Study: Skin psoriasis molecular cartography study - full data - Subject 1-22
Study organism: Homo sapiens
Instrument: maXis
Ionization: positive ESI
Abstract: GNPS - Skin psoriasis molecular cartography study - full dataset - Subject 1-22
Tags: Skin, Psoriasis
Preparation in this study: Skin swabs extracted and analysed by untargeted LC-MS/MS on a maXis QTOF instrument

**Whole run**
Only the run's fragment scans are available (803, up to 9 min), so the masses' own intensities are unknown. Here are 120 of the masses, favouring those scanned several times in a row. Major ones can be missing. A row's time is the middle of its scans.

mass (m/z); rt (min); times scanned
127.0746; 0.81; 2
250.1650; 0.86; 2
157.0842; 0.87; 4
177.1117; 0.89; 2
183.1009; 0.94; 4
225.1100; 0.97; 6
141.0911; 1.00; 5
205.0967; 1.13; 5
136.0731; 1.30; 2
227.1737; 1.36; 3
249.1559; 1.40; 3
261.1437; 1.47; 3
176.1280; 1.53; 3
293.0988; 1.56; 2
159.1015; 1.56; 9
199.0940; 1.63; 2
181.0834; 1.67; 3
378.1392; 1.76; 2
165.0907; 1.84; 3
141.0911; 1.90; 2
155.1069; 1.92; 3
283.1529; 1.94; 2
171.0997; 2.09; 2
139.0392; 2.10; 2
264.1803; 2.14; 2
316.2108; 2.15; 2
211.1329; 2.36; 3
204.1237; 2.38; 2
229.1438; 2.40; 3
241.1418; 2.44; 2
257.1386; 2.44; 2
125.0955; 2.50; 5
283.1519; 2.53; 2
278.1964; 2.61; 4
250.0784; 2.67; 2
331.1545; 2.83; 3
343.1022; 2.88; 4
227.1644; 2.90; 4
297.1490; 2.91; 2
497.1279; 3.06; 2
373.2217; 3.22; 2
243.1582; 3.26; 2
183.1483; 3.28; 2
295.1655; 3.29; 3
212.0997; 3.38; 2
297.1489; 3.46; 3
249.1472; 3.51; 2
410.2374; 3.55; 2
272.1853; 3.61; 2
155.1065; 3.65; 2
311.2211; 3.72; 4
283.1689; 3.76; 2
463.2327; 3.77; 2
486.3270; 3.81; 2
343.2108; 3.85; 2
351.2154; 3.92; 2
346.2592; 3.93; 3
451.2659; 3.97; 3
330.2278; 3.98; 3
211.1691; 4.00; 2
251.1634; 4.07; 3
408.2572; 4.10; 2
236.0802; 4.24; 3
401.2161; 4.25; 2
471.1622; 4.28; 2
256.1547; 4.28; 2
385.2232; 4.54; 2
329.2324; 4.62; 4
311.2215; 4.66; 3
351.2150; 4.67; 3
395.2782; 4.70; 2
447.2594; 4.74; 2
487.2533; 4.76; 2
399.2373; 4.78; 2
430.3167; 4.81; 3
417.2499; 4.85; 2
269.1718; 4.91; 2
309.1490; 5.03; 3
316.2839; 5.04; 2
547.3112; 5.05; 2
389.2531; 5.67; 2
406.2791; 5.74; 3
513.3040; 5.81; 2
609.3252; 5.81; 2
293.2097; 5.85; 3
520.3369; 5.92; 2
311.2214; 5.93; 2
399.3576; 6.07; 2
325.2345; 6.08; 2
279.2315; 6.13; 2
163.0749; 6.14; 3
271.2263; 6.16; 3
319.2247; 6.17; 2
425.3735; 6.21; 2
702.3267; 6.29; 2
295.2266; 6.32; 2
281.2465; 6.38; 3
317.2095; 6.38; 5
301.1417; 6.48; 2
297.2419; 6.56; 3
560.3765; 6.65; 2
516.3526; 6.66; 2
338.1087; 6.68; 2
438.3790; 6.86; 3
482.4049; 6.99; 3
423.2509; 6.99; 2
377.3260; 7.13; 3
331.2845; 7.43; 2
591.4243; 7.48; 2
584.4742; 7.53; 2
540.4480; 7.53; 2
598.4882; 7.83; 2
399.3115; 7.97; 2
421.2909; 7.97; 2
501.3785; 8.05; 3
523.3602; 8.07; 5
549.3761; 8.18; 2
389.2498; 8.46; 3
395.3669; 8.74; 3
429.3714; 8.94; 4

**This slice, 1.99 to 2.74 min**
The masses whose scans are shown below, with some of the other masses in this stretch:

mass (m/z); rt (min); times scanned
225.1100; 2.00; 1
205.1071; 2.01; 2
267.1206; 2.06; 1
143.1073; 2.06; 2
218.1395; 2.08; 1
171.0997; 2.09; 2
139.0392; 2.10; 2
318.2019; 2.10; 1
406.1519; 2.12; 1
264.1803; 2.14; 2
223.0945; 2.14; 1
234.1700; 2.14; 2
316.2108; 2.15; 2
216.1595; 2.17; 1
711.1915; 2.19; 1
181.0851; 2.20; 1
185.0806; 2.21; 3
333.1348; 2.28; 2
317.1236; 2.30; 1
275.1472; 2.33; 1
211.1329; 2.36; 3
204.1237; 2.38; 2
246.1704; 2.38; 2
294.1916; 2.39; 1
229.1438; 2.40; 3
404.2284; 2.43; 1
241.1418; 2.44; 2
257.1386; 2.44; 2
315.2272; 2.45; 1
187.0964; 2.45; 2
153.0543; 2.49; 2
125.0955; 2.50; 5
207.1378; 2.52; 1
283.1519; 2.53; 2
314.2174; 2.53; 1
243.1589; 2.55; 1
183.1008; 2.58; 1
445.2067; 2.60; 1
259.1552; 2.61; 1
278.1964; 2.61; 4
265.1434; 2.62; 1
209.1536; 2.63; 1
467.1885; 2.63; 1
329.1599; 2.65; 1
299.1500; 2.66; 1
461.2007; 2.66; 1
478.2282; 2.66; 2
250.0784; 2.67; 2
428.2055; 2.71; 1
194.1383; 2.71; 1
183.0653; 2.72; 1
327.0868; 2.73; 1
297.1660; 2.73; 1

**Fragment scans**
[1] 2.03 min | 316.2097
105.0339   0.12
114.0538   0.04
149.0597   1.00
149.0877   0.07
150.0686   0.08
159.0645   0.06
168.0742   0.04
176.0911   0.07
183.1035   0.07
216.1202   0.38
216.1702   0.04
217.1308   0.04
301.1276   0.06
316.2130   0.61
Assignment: Best ion formula, uncertain: C16H30NO5+. This scan alone may not settle the call. Confidence 0.85.
Annotated peaks: m/z 105.0339 C7H5O+; m/z 114.0538 C5H8NO2+; m/z 149.0597 C9H9O2+; m/z 159.0645 C7H11O4+; m/z 176.0911 C7H14NO4+; m/z 316.2130 precursor

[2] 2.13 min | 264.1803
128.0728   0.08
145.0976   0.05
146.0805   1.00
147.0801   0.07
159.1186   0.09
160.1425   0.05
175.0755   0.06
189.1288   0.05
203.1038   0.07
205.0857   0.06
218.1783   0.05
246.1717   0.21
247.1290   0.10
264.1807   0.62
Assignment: Likely formula C12H25NO5 ([M+H]+, ion C12H26NO5+). Confidence 0.83.
Ranked candidates for C12H25NO5 [M+H]+: 0.14 CC(O)CCC(O)CCC1NC(CO)C(O)C1O; 0.04 5-(6-hydroxyhexoxy)-6-(hydroxymethyl)piperidine-3,4-diol, OCCCCCCOC1C(CO)NCC(O)C1O; 0.82 something else
Annotated peaks: m/z 146.0805 C6H12NO3+; m/z 147.0801 C10H11O+; m/z 246.1717 C12H24NO4+; m/z 264.1807 precursor

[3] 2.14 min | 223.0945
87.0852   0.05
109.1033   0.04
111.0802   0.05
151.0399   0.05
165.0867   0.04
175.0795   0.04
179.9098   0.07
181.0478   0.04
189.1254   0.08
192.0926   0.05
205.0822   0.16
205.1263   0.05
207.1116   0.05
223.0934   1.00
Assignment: Best ion formula, uncertain: C10H16NaO4+. This scan alone may not settle the call.

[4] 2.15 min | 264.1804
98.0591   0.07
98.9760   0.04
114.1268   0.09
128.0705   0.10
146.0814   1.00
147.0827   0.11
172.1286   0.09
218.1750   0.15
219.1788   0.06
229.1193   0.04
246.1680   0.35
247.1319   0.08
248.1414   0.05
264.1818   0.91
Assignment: Likely formula C12H25NO5 ([M+H]+, ion C12H26NO5+). Confidence 0.83.
Annotated peaks: m/z 98.0591 C5H8NO+; m/z 114.1268 C7H16N+; m/z 128.0705 C6H10NO2+; m/z 146.0814 C6H12NO3+; m/z 218.1750 C11H24NO3+; m/z 246.1680 C12H24NO4+; m/z 264.1818 precursor

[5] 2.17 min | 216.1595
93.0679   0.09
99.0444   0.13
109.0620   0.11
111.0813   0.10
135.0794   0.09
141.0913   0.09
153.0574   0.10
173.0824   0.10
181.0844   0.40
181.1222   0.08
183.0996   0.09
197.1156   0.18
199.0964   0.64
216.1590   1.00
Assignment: Best ion formula, uncertain: C11H22NO3+.

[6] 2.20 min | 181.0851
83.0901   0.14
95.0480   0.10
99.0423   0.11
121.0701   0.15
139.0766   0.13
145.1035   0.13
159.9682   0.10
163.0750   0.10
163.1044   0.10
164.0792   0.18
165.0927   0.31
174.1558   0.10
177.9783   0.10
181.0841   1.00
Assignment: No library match. No confident formula. Neutral losses: H2O to 163.0750.

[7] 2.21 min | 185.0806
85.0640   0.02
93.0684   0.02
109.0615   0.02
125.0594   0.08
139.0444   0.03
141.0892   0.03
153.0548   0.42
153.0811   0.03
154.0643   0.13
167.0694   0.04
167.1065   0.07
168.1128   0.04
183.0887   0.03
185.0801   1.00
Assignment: Likely 3,4,5-Trimethoxyphenol, COc1cc(O)cc(OC)c1OC (C9H12O4, [M+H]+). This scan alone may not settle the call. Confidence 0.71.
Ranked candidates for C9H12O4 [M+H]+: 0.71 3,4,5-Trimethoxyphenol, COc1cc(O)cc(OC)c1OC; 0.05 2,4,6-Trimethoxyphenol, COc1cc(OC)c(O)c(OC)c1; 0.04 2,3,5-trimethoxyphenol, COc1cc(O)c(OC)c(OC)c1; 0.04 2,4,5-trimethoxyphenol, COc1cc(OC)c(OC)cc1O; 0.16 something else
Annotated peaks: m/z 85.0640 C5H9O+; m/z 125.0594 C7H9O2+; m/z 153.0548 C8H9O3+; m/z 167.0694 C9H11O3+; m/z 185.0801 precursor

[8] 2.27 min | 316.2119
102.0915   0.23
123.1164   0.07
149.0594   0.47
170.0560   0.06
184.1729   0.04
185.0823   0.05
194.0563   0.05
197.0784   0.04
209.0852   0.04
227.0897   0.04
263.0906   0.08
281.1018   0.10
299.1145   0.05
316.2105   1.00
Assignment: Best ion formula, uncertain: C16H30NO5+. This scan alone may not settle the call. Confidence 0.81.
Ranked candidates for C16H26O5 [M+NH4]+: 0.11 13,14-dihydro-15-keto-tetranor Prostaglandin D2, CCCCCC(=O)CCC1C(=O)CC(O)C1CCC(=O)O; 0.08 CCCCCC(=O)CCC1C(O)CC(=O)C1CCC(=O)O; 0.81 something else
Annotated peaks: m/z 102.0915 C5H12NO+; m/z 123.1164 C9H15+; m/z 149.0594 C9H9O2+; m/z 170.0560 C8H10O4+•; m/z 316.2105 precursor

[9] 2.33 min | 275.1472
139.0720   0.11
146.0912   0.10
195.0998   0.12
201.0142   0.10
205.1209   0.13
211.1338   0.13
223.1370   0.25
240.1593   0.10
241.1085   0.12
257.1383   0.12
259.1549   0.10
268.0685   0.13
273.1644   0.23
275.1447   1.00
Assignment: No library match. No confident formula. By mass alone: 146.0912 C5H12N3O2+.

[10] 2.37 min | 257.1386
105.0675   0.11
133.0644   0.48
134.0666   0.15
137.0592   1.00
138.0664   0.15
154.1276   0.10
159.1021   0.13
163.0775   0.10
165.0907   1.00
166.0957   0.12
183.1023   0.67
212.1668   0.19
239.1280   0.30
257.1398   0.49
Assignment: Likely formula C13H20O5 ([M+H]+, ion C13H21O5+). Confidence 0.80.
Annotated peaks: m/z 133.0644 C9H9O+; m/z 137.0592 C8H9O2+; m/z 138.0664 C8H10O2+•; m/z 159.1021 C8H15O3+; m/z 165.0907 C10H13O2+; m/z 183.1023 C10H15O3+; m/z 239.1280 C13H19O4+; m/z 257.1398 precursor

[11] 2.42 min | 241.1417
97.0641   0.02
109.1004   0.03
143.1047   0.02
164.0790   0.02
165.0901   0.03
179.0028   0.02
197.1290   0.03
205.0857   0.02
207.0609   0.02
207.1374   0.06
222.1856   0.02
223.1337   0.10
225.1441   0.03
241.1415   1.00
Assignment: Best ion formula, uncertain: C13H21O4+. This scan alone may not settle the call.

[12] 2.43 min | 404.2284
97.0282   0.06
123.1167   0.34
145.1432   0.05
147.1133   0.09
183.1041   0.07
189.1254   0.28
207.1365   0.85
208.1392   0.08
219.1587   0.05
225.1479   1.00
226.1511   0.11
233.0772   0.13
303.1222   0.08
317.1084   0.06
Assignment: Best ion formula, uncertain: C19H34NO8+. Confidence 0.58.
Ranked candidates for C19H30O8 [M+NH4]+: 0.14 Sonchuionoside C, CC(=O)C=CC1=C(C)C(O)C(OC2OC(CO)C(O)C(O)C2O)CC1(C)C; 0.09 CC(=O)C=CC12OC1(C)CC(OC1OC(CO)C(O)C(O)C1O)CC2(C)C; 0.05 CC(=O)C=C(O)C1=C(C)CC(OC2OC(CO)C(O)C(O)C2O)CC1(C)C; 0.72 something else
Annotated peaks: m/z 97.0282 C5H5O2+; m/z 123.1167 C9H15+; m/z 207.1365 C13H19O2+; m/z 219.1587 C11H23O4+; m/z 225.1479 C13H21O3+

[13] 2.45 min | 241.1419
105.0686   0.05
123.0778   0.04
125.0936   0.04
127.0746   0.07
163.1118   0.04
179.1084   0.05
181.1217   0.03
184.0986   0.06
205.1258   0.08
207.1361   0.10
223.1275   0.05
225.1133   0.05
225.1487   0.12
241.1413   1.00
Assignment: Best ion formula, uncertain: C13H21O4+. This scan alone may not settle the call.

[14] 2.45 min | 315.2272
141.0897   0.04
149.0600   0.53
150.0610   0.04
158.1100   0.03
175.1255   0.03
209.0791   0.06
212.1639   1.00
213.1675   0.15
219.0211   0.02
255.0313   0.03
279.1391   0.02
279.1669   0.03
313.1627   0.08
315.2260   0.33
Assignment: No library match. Tentative formulas, best first: C16H31N2O4+, score 0.36.

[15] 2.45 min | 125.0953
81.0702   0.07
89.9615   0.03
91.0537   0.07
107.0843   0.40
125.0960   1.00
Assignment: Likely formula C8H12O ([M+H]+, ion C8H13O+). Confidence 0.84.
Ranked candidates for C8H12O [M+H]+: 0.28 bicyclo[2.2.2]octan-2-one, O=C1CC2CCC1CC2; 0.72 something else
Annotated peaks: m/z 81.0702 C6H9+; m/z 91.0537 C7H7+; m/z 107.0843 C8H11+; m/z 125.0960 precursor

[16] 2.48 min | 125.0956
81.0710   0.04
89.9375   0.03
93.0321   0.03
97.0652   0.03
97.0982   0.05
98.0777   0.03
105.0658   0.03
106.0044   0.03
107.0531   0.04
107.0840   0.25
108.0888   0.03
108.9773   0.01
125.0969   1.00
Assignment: The ion is C8H13O+. This scan alone may not settle the call.

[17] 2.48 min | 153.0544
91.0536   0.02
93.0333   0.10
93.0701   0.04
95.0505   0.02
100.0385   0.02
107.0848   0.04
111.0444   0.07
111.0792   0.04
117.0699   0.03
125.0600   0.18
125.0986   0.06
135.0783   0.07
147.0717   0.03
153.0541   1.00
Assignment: Likely formula C8H8O3 ([M+H]+, ion C8H9O3+). This scan alone may not settle the call. Confidence 0.85.
Ranked candidates for C8H8O3 [M+H]+: 0.19 3-Hydroxyphenylacetic acid, O=C(O)Cc1cccc(O)c1; 0.05 Vanillin, COc1cc(C=O)ccc1O; 0.04 5-methoxy-3-methylcyclohexa-3,5-diene-1,2-dione, COC1=CC(=O)C(=O)C(C)=C1; 0.72 something else
Annotated peaks: m/z 91.0536 C7H7+; m/z 93.0333 C6H5O+; m/z 111.0444 C6H7O2+; m/z 125.0600 C7H9O2+; m/z 153.0541 precursor

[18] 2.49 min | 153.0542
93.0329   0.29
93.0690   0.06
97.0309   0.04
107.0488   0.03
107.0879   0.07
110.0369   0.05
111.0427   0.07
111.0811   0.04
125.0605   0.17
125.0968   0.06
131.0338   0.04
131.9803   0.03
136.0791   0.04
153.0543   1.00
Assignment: Likely formula C8H8O3 ([M+H]+, ion C8H9O3+). Confidence 0.74.
Annotated peaks: m/z 93.0329 C6H5O+; m/z 107.0488 C7H7O+; m/z 110.0369 C6H6O2+•; m/z 125.0605 C7H9O2+; m/z 153.0543 precursor

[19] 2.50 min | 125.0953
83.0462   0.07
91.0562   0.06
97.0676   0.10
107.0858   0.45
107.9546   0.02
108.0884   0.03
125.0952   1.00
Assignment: The ion is C8H13O+. This scan alone may not settle the call. Confidence 0.95.
Annotated peaks: m/z 107.0858 C8H11+; m/z 125.0952 precursor

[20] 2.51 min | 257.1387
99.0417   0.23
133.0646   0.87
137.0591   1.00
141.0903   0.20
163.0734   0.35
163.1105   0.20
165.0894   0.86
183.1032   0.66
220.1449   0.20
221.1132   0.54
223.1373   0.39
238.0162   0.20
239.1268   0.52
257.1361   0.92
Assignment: Best ion formula, uncertain: C13H21O5+.

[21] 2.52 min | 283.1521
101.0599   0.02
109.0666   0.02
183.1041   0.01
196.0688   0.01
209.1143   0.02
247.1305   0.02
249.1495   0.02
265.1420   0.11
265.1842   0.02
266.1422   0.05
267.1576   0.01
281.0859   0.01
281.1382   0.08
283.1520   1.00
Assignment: Best ion formula, uncertain: C15H23O5+. This scan alone may not settle the call.

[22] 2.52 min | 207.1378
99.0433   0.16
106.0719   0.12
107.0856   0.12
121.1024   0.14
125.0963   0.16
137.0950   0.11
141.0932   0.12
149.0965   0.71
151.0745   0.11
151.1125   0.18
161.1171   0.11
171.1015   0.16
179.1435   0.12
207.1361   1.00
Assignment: The ion is C13H19O2+. Confidence 1.00.
Annotated peaks: m/z 99.0433 C5H7O2+; m/z 107.0856 C8H11+; m/z 125.0963 C8H13O+; m/z 137.0950 C9H13O+; m/z 149.0965 C10H13O+; m/z 151.0745 C9H11O2+; m/z 151.1125 C10H15O+; m/z 179.1435 C12H19O+; m/z 207.1361 precursor

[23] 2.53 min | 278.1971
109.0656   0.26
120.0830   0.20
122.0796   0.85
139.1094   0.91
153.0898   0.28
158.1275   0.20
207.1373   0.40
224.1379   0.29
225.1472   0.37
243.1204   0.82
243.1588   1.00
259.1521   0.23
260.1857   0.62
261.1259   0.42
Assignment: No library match. No confident formula. Neutral losses: H2O to 260.1857, H2O + NH3 to 243.1588. By mass alone: 158.1275 C7H16N3O+.

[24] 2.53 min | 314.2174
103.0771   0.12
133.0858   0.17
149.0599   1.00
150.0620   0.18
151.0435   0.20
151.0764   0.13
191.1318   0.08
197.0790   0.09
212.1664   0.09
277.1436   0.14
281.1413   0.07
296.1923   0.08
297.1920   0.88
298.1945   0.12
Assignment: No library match. No confident formula. Neutral losses: NH3 to 297.1920.

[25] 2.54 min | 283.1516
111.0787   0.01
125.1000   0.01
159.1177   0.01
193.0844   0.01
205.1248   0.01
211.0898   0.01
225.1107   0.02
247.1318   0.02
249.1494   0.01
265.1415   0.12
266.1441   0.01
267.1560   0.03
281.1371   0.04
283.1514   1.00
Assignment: Best ion formula, uncertain: C15H23O5+. This scan alone may not settle the call. Confidence 0.72.
Ranked candidates for C15H22O5 [M+H]+: 0.21 artemisinin, CC1CCC2C(C)C(=O)OC3OC4(C)CCC1C32OO4; 0.79 something else
Annotated peaks: m/z 159.1177 C12H15+; m/z 193.0844 C11H13O3+; m/z 225.1107 C12H17O4+; m/z 247.1318 C15H19O3+; m/z 265.1415 C15H21O4+; m/z 283.1514 precursor

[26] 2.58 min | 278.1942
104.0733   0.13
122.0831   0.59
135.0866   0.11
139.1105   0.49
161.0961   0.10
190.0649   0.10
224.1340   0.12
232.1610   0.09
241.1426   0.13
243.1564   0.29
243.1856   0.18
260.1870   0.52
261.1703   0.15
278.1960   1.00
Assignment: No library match. No confident formula. Neutral losses: H2O + NH3 to 243.1564.

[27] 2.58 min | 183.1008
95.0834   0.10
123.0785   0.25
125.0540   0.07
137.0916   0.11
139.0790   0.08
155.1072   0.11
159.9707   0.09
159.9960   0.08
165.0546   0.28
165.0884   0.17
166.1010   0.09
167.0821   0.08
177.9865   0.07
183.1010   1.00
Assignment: Best ion formula, uncertain: C10H15O3+.

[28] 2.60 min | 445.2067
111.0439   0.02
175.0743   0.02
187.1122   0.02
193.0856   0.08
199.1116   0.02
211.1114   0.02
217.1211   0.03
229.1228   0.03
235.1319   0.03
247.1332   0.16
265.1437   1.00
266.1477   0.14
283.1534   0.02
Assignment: [M+H]+ of C21H32O10; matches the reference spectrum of CC(C=CC1(O)C2(C)COC1(C)CC(OC1OC(CO)C(O)C(O)C1O)C2)=CC(=O)O. Regioisomers cannot be ruled out by MS2. Class: Prenol lipids.
Annotated peaks: m/z 111.0439 C6H7O2+; m/z 187.1122 C13H15O+; m/z 193.0856 C11H13O3+; m/z 199.1116 C14H15O+; m/z 211.1114 C15H15O+; m/z 217.1211 C14H17O2+; m/z 229.1228 C15H17O2+; m/z 235.1319 C14H19O3+; m/z 247.1332 C15H19O3+; m/z 265.1437 C15H21O4+

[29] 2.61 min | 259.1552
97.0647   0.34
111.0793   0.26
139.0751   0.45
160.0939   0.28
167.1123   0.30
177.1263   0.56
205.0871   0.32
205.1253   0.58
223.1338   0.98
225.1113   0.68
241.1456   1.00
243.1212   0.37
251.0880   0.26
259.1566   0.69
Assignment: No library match. No confident formula. Neutral losses: H2O to 241.1456, 2 H2O to 223.1338.

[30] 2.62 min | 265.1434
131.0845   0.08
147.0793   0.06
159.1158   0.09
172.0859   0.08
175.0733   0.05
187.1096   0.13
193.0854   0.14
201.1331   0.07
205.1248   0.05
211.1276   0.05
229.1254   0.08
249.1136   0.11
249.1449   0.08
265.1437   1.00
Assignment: Likely formula C15H20O4 ([M+H]+, ion C15H21O4+).

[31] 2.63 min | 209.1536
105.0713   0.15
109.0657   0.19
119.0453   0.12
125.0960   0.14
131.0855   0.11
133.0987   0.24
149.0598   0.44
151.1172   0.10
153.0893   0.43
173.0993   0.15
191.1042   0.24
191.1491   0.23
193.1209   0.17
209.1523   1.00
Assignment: Best ion formula, uncertain: C13H21O2+.

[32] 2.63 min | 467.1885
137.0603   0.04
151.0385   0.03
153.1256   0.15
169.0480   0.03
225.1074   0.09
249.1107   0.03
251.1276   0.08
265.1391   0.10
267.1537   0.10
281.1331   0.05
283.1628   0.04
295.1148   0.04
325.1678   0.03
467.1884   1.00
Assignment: Elutes with scan 28, and together they fit one molecule, C21H32O10, as [M+H]+ there and [M+Na]+ here. The ion is then C21H32NaO10+.
Annotated peaks: m/z 137.0603 C8H9O2+; m/z 151.0385 C8H7O3+; m/z 153.1256 C8H18NaO+; m/z 169.0480 C6H10NaO4+; m/z 251.1276 C14H19O4+; m/z 265.1391 C13H22NaO4+; m/z 295.1148 C13H20NaO6+; m/z 467.1884 precursor

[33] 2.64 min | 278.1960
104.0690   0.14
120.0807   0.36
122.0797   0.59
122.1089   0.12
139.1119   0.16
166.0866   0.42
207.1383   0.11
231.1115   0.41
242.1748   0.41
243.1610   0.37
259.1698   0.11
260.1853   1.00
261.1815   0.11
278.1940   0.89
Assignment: Best ion formula, uncertain: C13H28NO5+.

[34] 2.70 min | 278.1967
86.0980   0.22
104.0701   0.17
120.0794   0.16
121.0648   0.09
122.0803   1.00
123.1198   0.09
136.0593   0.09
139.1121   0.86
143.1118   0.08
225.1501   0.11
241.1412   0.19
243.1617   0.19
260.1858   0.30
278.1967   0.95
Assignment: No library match. Tentative formulas, best first: C13H28NO5+, score 0.85. If right, neutral C13H27NO5, [M+H]+. If C13H28NO5+: peaks explained: 260.1858 C13H26NO4+, 139.1121 C9H15O+, 136.0593 C4H10NO4+, 122.0803 C4H12NO3+, 121.0648 C8H9O+, 120.0794 C8H10N+, 104.0701 C4H10NO2+. Neutral losses: H2O to 260.1858.

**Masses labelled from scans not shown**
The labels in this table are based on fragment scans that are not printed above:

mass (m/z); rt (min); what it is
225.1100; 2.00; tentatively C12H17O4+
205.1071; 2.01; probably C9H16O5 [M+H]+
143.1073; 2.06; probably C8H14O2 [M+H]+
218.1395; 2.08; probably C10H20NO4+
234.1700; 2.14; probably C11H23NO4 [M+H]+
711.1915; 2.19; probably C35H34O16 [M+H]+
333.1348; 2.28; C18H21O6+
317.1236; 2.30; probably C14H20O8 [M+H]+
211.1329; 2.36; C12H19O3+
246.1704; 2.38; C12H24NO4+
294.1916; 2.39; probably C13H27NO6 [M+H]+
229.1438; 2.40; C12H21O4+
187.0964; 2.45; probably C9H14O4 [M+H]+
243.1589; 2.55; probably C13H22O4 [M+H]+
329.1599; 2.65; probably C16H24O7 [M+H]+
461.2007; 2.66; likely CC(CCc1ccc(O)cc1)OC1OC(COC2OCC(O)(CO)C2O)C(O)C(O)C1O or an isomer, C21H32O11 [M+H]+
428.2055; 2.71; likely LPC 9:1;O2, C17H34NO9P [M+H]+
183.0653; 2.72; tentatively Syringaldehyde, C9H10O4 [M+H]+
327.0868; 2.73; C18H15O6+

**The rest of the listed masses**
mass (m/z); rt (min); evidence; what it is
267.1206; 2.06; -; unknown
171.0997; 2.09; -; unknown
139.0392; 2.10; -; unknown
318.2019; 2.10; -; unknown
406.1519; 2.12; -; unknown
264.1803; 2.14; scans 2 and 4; probably C12H25NO5 [M+H]+
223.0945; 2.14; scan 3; tentatively C10H16NaO4+
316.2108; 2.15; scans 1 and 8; tentatively C16H30NO5+
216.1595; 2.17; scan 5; tentatively C11H22NO3+
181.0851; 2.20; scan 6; unknown
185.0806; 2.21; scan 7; likely 3,4,5-Trimethoxyphenol, C9H12O4 [M+H]+
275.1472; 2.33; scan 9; unknown
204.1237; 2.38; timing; probably [M+NH4]+ of the molecule that gives 187.0964 (C9H14O4)
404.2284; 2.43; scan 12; tentatively C19H34NO8+
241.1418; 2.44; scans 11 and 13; tentatively C13H21O4+
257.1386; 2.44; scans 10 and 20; probably C13H20O5 [M+H]+
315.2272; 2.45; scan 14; unknown
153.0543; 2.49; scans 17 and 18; probably C8H8O3 [M+H]+
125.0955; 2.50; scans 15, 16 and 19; probably C8H12O [M+H]+
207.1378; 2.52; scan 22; C13H19O2+
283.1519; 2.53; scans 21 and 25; tentatively C15H23O5+
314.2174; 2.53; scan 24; unknown
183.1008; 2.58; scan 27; tentatively C10H15O3+
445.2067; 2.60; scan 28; putatively CC(C=CC1(O)C2(C)COC1(C)CC(OC1OC(CO)C(O)C(O)C1O)C2)=CC(=O)O or an isomer, C21H32O10 [M+H]+
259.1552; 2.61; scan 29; unknown
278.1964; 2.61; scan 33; tentatively C13H28NO5+
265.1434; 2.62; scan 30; probably C15H20O4 [M+H]+
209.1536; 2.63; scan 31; tentatively C13H21O2+
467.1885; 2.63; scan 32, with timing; probably [M+Na]+ of the molecule that gives 445.2067 (C21H32O10)
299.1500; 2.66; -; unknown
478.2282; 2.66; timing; probably [M+NH4]+ of the molecule that gives 461.2007 (C21H32O11)
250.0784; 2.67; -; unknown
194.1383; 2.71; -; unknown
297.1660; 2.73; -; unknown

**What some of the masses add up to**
- At 2.45 min, 2 masses probably come from one molecule, C9H14O4: 187.0964 [M+H]+ and 204.1237 [M+NH4]+.
- At 2.60 min, 2 masses probably come from one molecule, putatively CC(C=CC1(O)C2(C)COC1(C)CC(OC1OC(CO)C(O)C(O)C1O)C2)=CC(=O)O or an isomer (C21H32O10): 445.2067 [M+H]+ and 467.1885 [M+Na]+.
- At 2.66 min, 2 masses probably come from one molecule, likely CC(CCc1ccc(O)cc1)OC1OC(COC2OCC(O)(CO)C2O)C(O)C(O)C1O or an isomer (C21H32O11): 461.2007 [M+H]+ and 478.2282 [M+NH4]+.